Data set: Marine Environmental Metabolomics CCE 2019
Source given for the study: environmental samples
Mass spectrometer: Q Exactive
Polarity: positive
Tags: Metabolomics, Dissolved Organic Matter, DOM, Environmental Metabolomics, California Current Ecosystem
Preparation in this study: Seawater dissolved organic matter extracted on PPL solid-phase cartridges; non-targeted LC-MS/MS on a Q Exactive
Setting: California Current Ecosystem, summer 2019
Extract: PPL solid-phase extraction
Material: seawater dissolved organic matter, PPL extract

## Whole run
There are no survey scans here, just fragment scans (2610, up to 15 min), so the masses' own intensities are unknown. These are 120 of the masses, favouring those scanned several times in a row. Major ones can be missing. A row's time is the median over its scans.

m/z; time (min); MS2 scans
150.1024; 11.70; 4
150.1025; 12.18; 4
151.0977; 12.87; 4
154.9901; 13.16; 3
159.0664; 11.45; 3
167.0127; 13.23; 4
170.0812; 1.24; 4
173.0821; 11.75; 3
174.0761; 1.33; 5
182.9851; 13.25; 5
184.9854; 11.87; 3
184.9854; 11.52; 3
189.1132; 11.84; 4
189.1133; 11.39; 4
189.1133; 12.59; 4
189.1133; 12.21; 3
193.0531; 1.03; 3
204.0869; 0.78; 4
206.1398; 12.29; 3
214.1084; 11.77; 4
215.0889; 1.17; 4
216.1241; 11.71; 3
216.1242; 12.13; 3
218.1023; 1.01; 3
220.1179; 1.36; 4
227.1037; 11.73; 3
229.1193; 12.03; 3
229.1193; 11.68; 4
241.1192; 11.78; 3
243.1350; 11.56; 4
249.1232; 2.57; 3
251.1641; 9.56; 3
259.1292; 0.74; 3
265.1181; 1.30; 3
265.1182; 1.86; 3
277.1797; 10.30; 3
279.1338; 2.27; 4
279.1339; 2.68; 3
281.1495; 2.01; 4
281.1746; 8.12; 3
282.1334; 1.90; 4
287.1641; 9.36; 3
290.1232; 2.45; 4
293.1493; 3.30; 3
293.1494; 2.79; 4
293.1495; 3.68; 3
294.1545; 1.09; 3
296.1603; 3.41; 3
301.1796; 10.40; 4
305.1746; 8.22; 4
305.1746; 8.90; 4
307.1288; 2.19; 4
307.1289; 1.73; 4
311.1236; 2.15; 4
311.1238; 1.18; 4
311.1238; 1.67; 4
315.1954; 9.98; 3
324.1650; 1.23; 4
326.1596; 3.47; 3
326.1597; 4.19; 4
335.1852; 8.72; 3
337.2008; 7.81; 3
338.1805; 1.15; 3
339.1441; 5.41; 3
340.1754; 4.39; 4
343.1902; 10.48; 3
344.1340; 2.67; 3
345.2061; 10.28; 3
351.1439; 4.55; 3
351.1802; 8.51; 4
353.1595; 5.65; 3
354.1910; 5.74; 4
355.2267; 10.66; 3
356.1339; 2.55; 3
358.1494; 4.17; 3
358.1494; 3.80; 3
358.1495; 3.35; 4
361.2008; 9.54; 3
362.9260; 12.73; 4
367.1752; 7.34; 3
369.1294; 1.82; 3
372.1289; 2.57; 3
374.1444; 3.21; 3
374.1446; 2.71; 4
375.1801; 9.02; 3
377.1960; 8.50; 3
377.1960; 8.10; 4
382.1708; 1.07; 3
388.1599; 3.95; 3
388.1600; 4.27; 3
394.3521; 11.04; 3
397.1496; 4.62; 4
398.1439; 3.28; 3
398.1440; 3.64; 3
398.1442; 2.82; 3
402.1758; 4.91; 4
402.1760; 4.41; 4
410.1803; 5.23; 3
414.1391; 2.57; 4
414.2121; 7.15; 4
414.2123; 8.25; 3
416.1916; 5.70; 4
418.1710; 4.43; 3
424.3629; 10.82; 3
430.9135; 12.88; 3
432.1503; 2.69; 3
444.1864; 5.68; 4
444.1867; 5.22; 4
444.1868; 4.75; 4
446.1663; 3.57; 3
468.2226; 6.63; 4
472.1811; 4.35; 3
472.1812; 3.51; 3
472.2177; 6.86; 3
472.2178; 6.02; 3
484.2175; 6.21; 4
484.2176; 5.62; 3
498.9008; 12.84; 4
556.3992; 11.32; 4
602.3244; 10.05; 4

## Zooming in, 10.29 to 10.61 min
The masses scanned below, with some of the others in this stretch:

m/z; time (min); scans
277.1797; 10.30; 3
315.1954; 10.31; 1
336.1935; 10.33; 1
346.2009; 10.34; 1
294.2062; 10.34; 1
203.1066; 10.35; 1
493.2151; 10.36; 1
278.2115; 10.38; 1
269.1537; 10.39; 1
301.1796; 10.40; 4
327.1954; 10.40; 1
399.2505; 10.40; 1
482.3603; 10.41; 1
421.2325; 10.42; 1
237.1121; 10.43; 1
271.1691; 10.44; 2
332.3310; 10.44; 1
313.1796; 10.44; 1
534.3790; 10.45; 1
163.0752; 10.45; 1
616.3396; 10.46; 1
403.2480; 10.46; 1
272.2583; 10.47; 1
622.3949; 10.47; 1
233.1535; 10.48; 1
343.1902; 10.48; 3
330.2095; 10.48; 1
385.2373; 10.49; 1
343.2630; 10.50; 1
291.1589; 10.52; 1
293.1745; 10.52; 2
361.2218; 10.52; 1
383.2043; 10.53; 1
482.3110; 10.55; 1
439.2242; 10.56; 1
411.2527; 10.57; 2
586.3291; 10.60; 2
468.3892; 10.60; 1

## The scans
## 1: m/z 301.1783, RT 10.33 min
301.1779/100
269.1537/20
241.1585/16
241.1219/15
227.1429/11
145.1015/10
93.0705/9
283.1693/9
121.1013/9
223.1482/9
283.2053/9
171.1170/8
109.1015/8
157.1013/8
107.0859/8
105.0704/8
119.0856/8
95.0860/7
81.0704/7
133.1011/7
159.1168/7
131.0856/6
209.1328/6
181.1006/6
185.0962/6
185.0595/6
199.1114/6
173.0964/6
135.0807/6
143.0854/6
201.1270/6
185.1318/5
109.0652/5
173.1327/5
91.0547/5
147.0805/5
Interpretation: Mass differences fit H2O to 283.1693, CH4O to 269.1537, C2H4O2 to 241.1585. By mass alone: 173.1327 C13H17+, 171.1170 C13H15+, 159.1168 C12H15+, 143.0854 C11H11+, 135.0807 C9H11O+, 131.0856 C10H11+, 121.1013 C9H13+, 119.0856 C9H11+, 109.1015 C8H13+, 109.0652 C7H9O+, 107.0859 C8H11+, 105.0704 C8H9+, 95.0860 C7H11+, 93.0705 C7H9+, 91.0547 C7H7+, 81.0704 C6H9+.

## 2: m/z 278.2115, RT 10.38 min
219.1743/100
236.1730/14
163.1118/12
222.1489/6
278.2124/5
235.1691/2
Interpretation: Ion formula probably C17H28NO2+. Estimated probability 0.73.
Fragment ions:
  163.1118 C11H15O+
  219.1743 C15H23O+ loss of C2H5NO
  222.1489 C13H20NO2+ loss of C4H8
  278.2124 precursor

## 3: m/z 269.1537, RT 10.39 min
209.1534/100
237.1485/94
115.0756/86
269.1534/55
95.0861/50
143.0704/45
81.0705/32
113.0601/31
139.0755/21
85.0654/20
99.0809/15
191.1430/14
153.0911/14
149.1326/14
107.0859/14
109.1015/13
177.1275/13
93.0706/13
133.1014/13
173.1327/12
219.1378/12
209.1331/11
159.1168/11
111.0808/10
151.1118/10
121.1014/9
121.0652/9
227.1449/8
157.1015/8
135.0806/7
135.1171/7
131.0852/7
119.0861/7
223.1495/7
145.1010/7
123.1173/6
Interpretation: Ion formula probably C18H21O2+. Estimated probability 0.84.
Fragment ions:
  81.0705 C6H9+
  85.0654 C5H9O+
  93.0706 C7H9+
  95.0861 C7H11+
  99.0809 C6H11O+
  107.0859 C8H11+
  109.1015 C8H13+
  111.0808 C7H11O+
  113.0601 C6H9O2+
  115.0756 C6H11O2+
  119.0861 C9H11+
  121.0652 C8H9O+
  121.1014 C9H13+
  123.1173 C9H15+
  131.0852 C10H11+
  135.0806 C9H11O+
  135.1171 C10H15+
  139.0755 C8H11O2+
  149.1326 C11H17+
  151.1118 C10H15O+
  153.0911 C9H13O2+
  159.1168 C12H15+
  173.1327 C13H17+ loss of C5H4O2
  177.1275 C12H17O+ loss of C6H4O
  209.1331 C16H17+ loss of C2H4O2
  219.1378 C14H19O2+ loss of C4H2
  223.1495 C17H19+ loss of CH2O2
  269.1534 precursor

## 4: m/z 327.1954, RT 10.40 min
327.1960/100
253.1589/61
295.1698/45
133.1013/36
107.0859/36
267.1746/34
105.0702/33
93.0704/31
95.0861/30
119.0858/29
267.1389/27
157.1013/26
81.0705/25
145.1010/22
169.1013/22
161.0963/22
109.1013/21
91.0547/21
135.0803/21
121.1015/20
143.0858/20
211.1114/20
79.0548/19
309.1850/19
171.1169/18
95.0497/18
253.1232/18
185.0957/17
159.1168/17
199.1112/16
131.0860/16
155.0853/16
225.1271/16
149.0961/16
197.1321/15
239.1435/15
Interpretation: The ion is C21H27O3+. Estimated probability 1.00.
Fragment ions:
  79.0548 C6H7+
  81.0705 C6H9+
  91.0547 C7H7+
  93.0704 C7H9+
  95.0497 C6H7O+
  95.0861 C7H11+
  105.0702 C8H9+
  107.0859 C8H11+
  109.1013 C8H13+
  119.0858 C9H11+
  121.1015 C9H13+
  131.0860 C10H11+
  135.0803 C9H11O+
  143.0858 C11H11+
  149.0961 C10H13O+
  155.0853 C12H11+
  159.1168 C12H15+
  161.0963 C11H13O+
  169.1013 C13H13+
  171.1169 C13H15+
  185.0957 C13H13O+
  197.1321 C15H17+
  211.1114 C15H15O+
  225.1271 C16H17O+
  239.1435 C17H19O+ loss of C4H8O2
  253.1232 C17H17O2+ loss of C4H10O
  253.1589 C18H21O+ loss of C3H6O2
  267.1389 C18H19O2+ loss of C3H8O
  267.1746 C19H23O+ loss of C2H4O2
  295.1698 C20H23O2+ loss of CH4O
  309.1850 C21H25O2+ loss of H2O
  327.1960 precursor

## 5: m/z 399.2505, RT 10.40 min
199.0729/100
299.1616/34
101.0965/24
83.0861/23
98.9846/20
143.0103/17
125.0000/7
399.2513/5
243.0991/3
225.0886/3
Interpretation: Tri(butoxyethyl)phosphate, C18H39O7P, [M+H]+, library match (level 2). SMILES CCCCOCCOP(=O)(OCCOCCCC)OCCOCCCC.
Fragment ions:
  83.0861 C6H11+
  98.9846 H4O4P+
  101.0965 C6H13O+ (*CCOCCCC)
  125.0000 C2H6O4P+
  143.0103 C2H8O5P+
  199.0729 C6H16O5P+
  225.0886 C8H18O5P+
  243.0991 C8H20O6P+
  299.1616 C12H28O6P+ (*OP(=O)(OCCOCCCC)OCCOCCCC)
  399.2513 precursor

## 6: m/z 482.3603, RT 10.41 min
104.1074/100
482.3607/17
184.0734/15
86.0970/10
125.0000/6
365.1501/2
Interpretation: Probably LPC O-16:0, C24H52NO6P, as [M+H]+. Estimated probability 0.84.
Fragment ions:
  86.0970 C5H12N+
  104.1074 C5H14NO+
  125.0000 C2H6O4P+
  184.0734 C5H15NO4P+
  482.3607 precursor

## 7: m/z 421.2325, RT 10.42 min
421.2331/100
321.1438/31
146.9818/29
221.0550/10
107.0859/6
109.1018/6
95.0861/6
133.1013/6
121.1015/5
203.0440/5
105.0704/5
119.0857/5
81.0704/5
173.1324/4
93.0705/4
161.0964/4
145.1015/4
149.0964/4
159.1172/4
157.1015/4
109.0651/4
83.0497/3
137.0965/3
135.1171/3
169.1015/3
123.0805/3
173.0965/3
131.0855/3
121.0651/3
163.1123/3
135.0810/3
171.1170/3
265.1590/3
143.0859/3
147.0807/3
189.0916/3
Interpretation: Appears at about the same time as scan 5, and the two masses fit one molecule, C18H39O7P, as [M+H]+ there and [M+Na]+ here. [M+Na]+ of C18H39O7P, probably Tri(butoxyethyl)phosphate, CCCCOCCOP(=O)(OCCOCCCC)OCCOCCCC. Estimated probability 0.78.
Fragment ions:
  81.0704 C6H9+
  83.0497 C5H7O+
  93.0705 C7H9+
  95.0861 C7H11+
  105.0704 C8H9+
  107.0859 C8H11+
  109.0651 C7H9O+
  109.1018 C8H13+
  119.0857 C9H11+
  121.0651 C8H9O+
  121.1015 C9H13+
  123.0805 C8H11O+
  131.0855 C10H11+
  135.0810 C9H11O+
  135.1171 C10H15+
  137.0965 C9H13O+
  143.0859 C11H11+
  146.9818 C2H5NaO4P+
  147.0807 C10H11O+
  149.0964 C10H13O+
  159.1172 C12H15+
  161.0964 C11H13O+
  163.1123 C11H15O+
  169.1015 C13H13+
  171.1170 C13H15+
  173.1324 C13H17+
  189.0916 C12H13O2+
  203.0440 C6H13NaO4P+
  221.0550 C6H15NaO5P+
  321.1438 C12H27NaO6P+
  421.2331 precursor
Chance of each structure for C18H39O7P [M+Na]+:
  Tri(butoxyethyl)phosphate, CCCCOCCOP(=O)(OCCOCCCC)OCCOCCCC, p=0.78
  tris[2-(2-methylpropoxy)ethyl] phosphate, CC(C)COCCOP(=O)(OCCOCC(C)C)OCCOCC(C)C, p=0.08
  not listed, p=0.14

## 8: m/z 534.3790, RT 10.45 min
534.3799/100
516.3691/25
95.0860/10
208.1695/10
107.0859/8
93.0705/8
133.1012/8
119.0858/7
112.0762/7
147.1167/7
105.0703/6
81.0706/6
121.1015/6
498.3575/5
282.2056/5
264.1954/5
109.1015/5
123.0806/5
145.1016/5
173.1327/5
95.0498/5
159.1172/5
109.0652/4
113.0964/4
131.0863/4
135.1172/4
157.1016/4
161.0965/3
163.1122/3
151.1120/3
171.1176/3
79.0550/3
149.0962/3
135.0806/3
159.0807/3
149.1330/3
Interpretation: The ion is C31H52NO6+. Estimated probability 0.97.
Fragment ions:
  79.0550 C6H7+
  81.0706 C6H9+
  93.0705 C7H9+
  95.0498 C6H7O+
  95.0860 C7H11+
  105.0703 C8H9+
  107.0859 C8H11+
  109.0652 C7H9O+
  109.1015 C8H13+
  112.0762 C6H10NO+
  113.0964 C7H13O+
  119.0858 C9H11+
  121.1015 C9H13+
  123.0806 C8H11O+
  131.0863 C10H11+
  135.0806 C9H11O+
  135.1172 C10H15+
  147.1167 C11H15+
  149.0962 C10H13O+
  149.1330 C11H17+
  151.1120 C10H15O+
  159.0807 C11H11O+
  159.1172 C12H15+
  161.0965 C11H13O+
  163.1122 C11H15O+
  171.1176 C13H15+
  173.1327 C13H17+
  208.1695 C13H22NO+
  264.1954 C16H26NO2+
  498.3575 C31H48NO4+ loss of 2 H2O
  516.3691 C31H50NO5+ loss of H2O
  534.3799 precursor

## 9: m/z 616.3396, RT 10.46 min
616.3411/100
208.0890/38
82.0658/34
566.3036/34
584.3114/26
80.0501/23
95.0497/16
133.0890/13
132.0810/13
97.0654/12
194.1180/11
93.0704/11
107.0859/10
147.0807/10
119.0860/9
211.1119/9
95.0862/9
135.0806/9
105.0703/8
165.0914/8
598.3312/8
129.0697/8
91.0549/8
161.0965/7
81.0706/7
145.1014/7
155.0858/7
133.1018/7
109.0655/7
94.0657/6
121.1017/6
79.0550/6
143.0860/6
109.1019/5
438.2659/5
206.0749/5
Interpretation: Candidate ion formulas, none certain: C34H51NO7P+, score 0.85. The first would be C34H50NO7P as [M+H]+. Assuming C34H51NO7P+: peaks explained: 598.3312 C34H49NO6P+, 566.3036 C33H45NO5P+, 438.2659 C27H36NO4+, 211.1119 C15H15O+, 194.1180 C11H16NO2+, 165.0914 C10H13O2+, 161.0965 C11H13O+, 155.0858 C12H11+, 147.0807 C10H11O+, 143.0860 C11H11+, 135.0806 C9H11O+, 132.0810 C9H10N+, 129.0697 C10H9+, 121.1017 C9H13+, 119.0860 C9H11+, 109.1019 C8H13+, 109.0655 C7H9O+, 107.0859 C8H11+, 105.0703 C8H9+, 97.0654 C6H9O+, 95.0862 C7H11+, 95.0497 C6H7O+, 94.0657 C6H8N+, 93.0704 C7H9+, 91.0549 C7H7+, 82.0658 C5H8N+, 81.0706 C6H9+, 80.0501 C5H6N+, 79.0550 C6H7+. Mass differences fit H2O to 598.3312.

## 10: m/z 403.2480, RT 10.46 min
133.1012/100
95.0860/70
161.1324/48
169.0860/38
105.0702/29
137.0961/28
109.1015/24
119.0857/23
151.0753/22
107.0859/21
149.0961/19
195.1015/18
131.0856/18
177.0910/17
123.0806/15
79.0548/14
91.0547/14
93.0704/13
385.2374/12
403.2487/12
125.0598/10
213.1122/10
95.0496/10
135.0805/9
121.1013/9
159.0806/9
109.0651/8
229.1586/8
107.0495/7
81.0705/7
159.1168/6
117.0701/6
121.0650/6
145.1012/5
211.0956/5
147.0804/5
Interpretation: The ion is C24H35O5+. Estimated probability 1.00.
Fragment ions:
  79.0548 C6H7+
  81.0705 C6H9+
  91.0547 C7H7+
  93.0704 C7H9+
  95.0496 C6H7O+
  95.0860 C7H11+
  105.0702 C8H9+
  107.0495 C7H7O+
  107.0859 C8H11+
  109.0651 C7H9O+
  109.1015 C8H13+
  117.0701 C9H9+
  119.0857 C9H11+
  121.0650 C8H9O+
  121.1013 C9H13+
  123.0806 C8H11O+
  125.0598 C7H9O2+
  131.0856 C10H11+
  135.0805 C9H11O+
  137.0961 C9H13O+
  147.0804 C10H11O+
  149.0961 C10H13O+
  151.0753 C9H11O2+
  159.0806 C11H11O+
  159.1168 C12H15+
  161.1324 C12H17+
  169.0860 C9H13O3+
  177.0910 C11H13O2+
  195.1015 C11H15O3+
  213.1122 C11H17O4+
  229.1586 C16H21O+
  385.2374 C24H33O4+ loss of H2O
  403.2487 precursor

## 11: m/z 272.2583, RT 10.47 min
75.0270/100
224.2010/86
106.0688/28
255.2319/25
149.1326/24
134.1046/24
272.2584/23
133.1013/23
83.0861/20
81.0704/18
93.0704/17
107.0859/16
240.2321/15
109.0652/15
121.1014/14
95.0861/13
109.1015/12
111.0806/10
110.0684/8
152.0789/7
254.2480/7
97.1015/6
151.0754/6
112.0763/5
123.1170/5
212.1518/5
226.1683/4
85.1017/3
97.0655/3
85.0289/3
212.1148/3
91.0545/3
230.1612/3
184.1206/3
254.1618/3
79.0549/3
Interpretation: Ion C16H34NO2+, likely [M+H]+ of C16H33NO2; structure open. Estimated probability 0.86.
Fragment ions:
  81.0704 C6H9+
  83.0861 C6H11+
  93.0704 C7H9+
  95.0861 C7H11+
  97.1015 C7H13+
  107.0859 C8H11+
  109.0652 C7H9O+
  109.1015 C8H13+
  111.0806 C7H11O+
  112.0763 C6H10NO+
  121.1014 C9H13+
  123.1170 C9H15+
  149.1326 C11H17+
  224.2010 C14H26NO+
  240.2321 C15H30NO+ loss of CH4O
  254.2480 C16H32NO+ loss of H2O
  255.2319 C16H31O2+ loss of NH3
  272.2584 precursor

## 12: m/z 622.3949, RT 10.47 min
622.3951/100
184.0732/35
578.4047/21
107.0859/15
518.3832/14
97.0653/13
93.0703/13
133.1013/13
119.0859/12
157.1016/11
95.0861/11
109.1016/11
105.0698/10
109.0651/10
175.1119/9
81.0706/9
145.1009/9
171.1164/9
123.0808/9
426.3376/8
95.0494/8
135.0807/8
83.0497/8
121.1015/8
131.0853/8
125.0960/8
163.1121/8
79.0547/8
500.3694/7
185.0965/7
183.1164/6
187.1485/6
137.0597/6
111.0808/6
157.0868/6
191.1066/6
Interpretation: Candidate ion formulas, none certain: C34H56NO9+, score 0.80. Assuming C34H56NO9+: peaks explained: 578.4047 C33H56NO7+, 426.3376 C28H44NO2+, 191.1066 C12H15O2+, 187.1485 C14H19+, 185.0965 C13H13O+, 183.1164 C14H15+, 175.1119 C12H15O+, 171.1164 C13H15+, 163.1121 C11H15O+, 137.0597 C8H9O2+, 135.0807 C9H11O+, 131.0853 C10H11+, 125.0960 C8H13O+, 123.0808 C8H11O+, 121.1015 C9H13+, 119.0859 C9H11+, 111.0808 C7H11O+, 109.1016 C8H13+, 109.0651 C7H9O+, 107.0859 C8H11+, 105.0698 C8H9+, 97.0653 C6H9O+, 95.0861 C7H11+, 95.0494 C6H7O+, 93.0703 C7H9+, 83.0497 C5H7O+, 81.0706 C6H9+, 79.0547 C6H7+.

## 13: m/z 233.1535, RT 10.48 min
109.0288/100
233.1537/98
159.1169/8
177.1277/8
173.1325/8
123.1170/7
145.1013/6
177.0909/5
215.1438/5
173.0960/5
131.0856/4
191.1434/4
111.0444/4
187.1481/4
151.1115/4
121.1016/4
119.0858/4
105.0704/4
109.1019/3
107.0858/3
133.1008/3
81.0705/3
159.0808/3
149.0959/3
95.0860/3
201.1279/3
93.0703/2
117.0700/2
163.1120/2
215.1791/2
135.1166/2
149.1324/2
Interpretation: The ion is C15H21O2+. Estimated probability 1.00.
Fragment ions:
  109.0288 C6H5O2+
  111.0444 C6H7O2+
  123.1170 C9H15+
  131.0856 C10H11+
  159.1169 C12H15+ loss of C3H6O2
  173.1325 C13H17+ loss of C2H4O2
  177.0909 C11H13O2+ loss of C4H8
  177.1277 C12H17O+ loss of C3H4O
  191.1434 C13H19O+ loss of C2H2O
  215.1438 C15H19O+ loss of H2O
  233.1537 precursor

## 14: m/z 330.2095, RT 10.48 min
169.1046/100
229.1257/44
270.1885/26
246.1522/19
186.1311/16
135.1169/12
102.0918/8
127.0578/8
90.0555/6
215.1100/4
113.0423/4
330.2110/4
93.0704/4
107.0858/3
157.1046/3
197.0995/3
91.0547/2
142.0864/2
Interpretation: Ion C17H32NO3S+, likely [M+H]+ of C17H31NO3S; structure open. Estimated probability 0.92.
Fragment ions:
  90.0555 C3H8NO2+
  102.0918 C5H12NO+
  113.0423 C6H9S+
  127.0578 C7H11S+
  135.1169 C10H15+
  169.1046 C10H17S+
  186.1311 C10H20NS+
  215.1100 C11H19O2S+
  229.1257 C12H21O2S+
  246.1522 C12H24NO2S+ loss of C5H8O
  270.1885 C15H28NOS+ loss of C2H4O2
  330.2110 precursor

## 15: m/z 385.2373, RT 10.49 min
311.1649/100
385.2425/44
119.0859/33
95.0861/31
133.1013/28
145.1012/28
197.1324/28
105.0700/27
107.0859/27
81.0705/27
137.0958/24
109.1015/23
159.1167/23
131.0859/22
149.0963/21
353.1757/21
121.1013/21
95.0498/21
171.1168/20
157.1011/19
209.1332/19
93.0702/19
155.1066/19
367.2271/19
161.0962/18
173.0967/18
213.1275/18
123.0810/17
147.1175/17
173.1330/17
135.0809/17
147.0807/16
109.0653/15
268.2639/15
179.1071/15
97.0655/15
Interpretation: The ion is C24H33O4+. Estimated probability 1.00.
Fragment ions:
  81.0705 C6H9+
  93.0702 C7H9+
  95.0498 C6H7O+
  95.0861 C7H11+
  97.0655 C6H9O+
  105.0700 C8H9+
  107.0859 C8H11+
  109.0653 C7H9O+
  109.1015 C8H13+
  119.0859 C9H11+
  121.1013 C9H13+
  123.0810 C8H11O+
  131.0859 C10H11+
  135.0809 C9H11O+
  137.0958 C9H13O+
  147.0807 C10H11O+
  147.1175 C11H15+
  149.0963 C10H13O+
  155.1066 C9H15O2+
  159.1167 C12H15+
  161.0962 C11H13O+
  171.1168 C13H15+
  173.1330 C13H17+
  179.1071 C11H15O2+
  197.1324 C15H17+
  209.1332 C16H17+
  213.1275 C15H17O+
  311.1649 C20H23O3+ loss of C4H10O
  367.2271 C24H31O3+ loss of H2O
  385.2425 precursor

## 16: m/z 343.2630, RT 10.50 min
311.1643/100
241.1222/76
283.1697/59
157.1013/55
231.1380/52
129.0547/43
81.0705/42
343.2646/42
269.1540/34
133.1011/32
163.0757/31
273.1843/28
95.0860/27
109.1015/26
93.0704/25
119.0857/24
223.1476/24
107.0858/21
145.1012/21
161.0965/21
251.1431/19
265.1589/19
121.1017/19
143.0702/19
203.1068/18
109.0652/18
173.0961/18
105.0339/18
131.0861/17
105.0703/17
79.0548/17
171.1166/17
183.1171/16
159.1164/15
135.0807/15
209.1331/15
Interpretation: Ion formula probably C23H35O2+. Estimated probability 0.69.
Fragment ions:
  79.0548 C6H7+
  81.0705 C6H9+
  93.0704 C7H9+
  95.0860 C7H11+
  105.0339 C7H5O+
  105.0703 C8H9+
  107.0858 C8H11+
  109.0652 C7H9O+
  109.1015 C8H13+
  119.0857 C9H11+
  121.1017 C9H13+
  131.0861 C10H11+
  135.0807 C9H11O+
  159.1164 C12H15+
  161.0965 C11H13O+
  163.0757 C10H11O2+
  171.1166 C13H15+
  183.1171 C14H15+
  203.1068 C13H15O2+
  231.1380 C15H19O2+
  343.2646 precursor

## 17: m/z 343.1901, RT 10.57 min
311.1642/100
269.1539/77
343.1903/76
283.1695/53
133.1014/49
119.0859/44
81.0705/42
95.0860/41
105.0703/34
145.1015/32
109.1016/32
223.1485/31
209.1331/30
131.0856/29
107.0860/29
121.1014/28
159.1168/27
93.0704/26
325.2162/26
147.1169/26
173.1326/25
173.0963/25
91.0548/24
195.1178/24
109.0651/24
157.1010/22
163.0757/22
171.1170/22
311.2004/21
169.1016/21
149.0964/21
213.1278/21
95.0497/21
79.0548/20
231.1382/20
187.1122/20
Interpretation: The ion is C21H27O4+. Estimated probability 1.00.
Fragment ions:
  79.0548 C6H7+
  81.0705 C6H9+
  91.0548 C7H7+
  93.0704 C7H9+
  95.0497 C6H7O+
  95.0860 C7H11+
  105.0703 C8H9+
  107.0860 C8H11+
  109.0651 C7H9O+
  109.1016 C8H13+
  119.0859 C9H11+
  121.1014 C9H13+
  131.0856 C10H11+
  147.1169 C11H15+
  149.0964 C10H13O+
  159.1168 C12H15+
  163.0757 C10H11O2+
  169.1016 C13H13+
  171.1170 C13H15+
  173.1326 C13H17+
  187.1122 C13H15O+
  195.1178 C15H15+
  209.1331 C16H17+
  213.1278 C15H17O+
  223.1485 C17H19+
  231.1382 C15H19O2+
  269.1539 C18H21O2+ loss of C3H6O2
  283.1695 C19H23O2+ loss of C2H4O2
  311.1642 C20H23O3+ loss of CH4O
  343.1903 precursor

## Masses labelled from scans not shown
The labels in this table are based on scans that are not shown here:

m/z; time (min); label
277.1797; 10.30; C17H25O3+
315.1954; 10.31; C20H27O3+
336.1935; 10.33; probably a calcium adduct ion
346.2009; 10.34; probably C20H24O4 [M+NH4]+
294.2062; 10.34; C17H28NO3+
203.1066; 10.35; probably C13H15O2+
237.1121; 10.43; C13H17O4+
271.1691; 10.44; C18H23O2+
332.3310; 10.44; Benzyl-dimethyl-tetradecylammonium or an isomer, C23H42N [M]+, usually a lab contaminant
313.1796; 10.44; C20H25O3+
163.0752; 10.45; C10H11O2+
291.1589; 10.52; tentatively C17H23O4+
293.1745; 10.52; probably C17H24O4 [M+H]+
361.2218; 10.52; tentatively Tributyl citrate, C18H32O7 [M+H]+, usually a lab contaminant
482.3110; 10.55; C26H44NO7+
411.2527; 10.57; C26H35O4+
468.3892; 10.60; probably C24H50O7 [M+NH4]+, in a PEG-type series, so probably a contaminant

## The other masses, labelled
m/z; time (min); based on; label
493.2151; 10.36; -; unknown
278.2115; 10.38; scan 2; tentatively C17H28NO2+
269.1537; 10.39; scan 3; tentatively C18H21O2+
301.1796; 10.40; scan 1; unknown
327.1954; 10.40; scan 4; C21H27O3+
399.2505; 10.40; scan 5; putatively Tri(butoxyethyl)phosphate, C18H39O7P [M+H]+, usually a lab contaminant
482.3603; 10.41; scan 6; likely LPC O-16:0, C24H52NO6P [M+H]+
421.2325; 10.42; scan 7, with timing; probably [M+Na]+ of the molecule that gives 399.2505 (putatively Tri(butoxyethyl)phosphate), usually a lab contaminant
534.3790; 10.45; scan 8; C31H52NO6+
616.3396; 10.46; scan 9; unknown
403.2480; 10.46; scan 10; C24H35O5+
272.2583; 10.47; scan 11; probably C16H33NO2 [M+H]+
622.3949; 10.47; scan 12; unknown
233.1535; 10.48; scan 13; C15H21O2+
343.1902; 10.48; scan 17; C21H27O4+
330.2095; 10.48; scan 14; probably C17H31NO3S [M+H]+
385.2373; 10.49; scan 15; C24H33O4+
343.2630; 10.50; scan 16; tentatively C23H35O2+
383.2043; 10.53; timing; probably [M+Na]+ of the molecule that gives 361.2218 (tentatively Tributyl citrate), usually a lab contaminant
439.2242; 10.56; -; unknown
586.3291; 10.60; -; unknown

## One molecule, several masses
- At 10.40 min, 2 masses probably come from one molecule, putatively Tri(butoxyethyl)phosphate (C18H39O7P), usually a lab contaminant: 399.2505 [M+H]+ and 421.2325 [M+Na]+.
- At 10.52 min, 2 masses probably come from one molecule, tentatively Tributyl citrate (C18H32O7), usually a lab contaminant: 361.2218 [M+H]+ and 383.2043 [M+Na]+.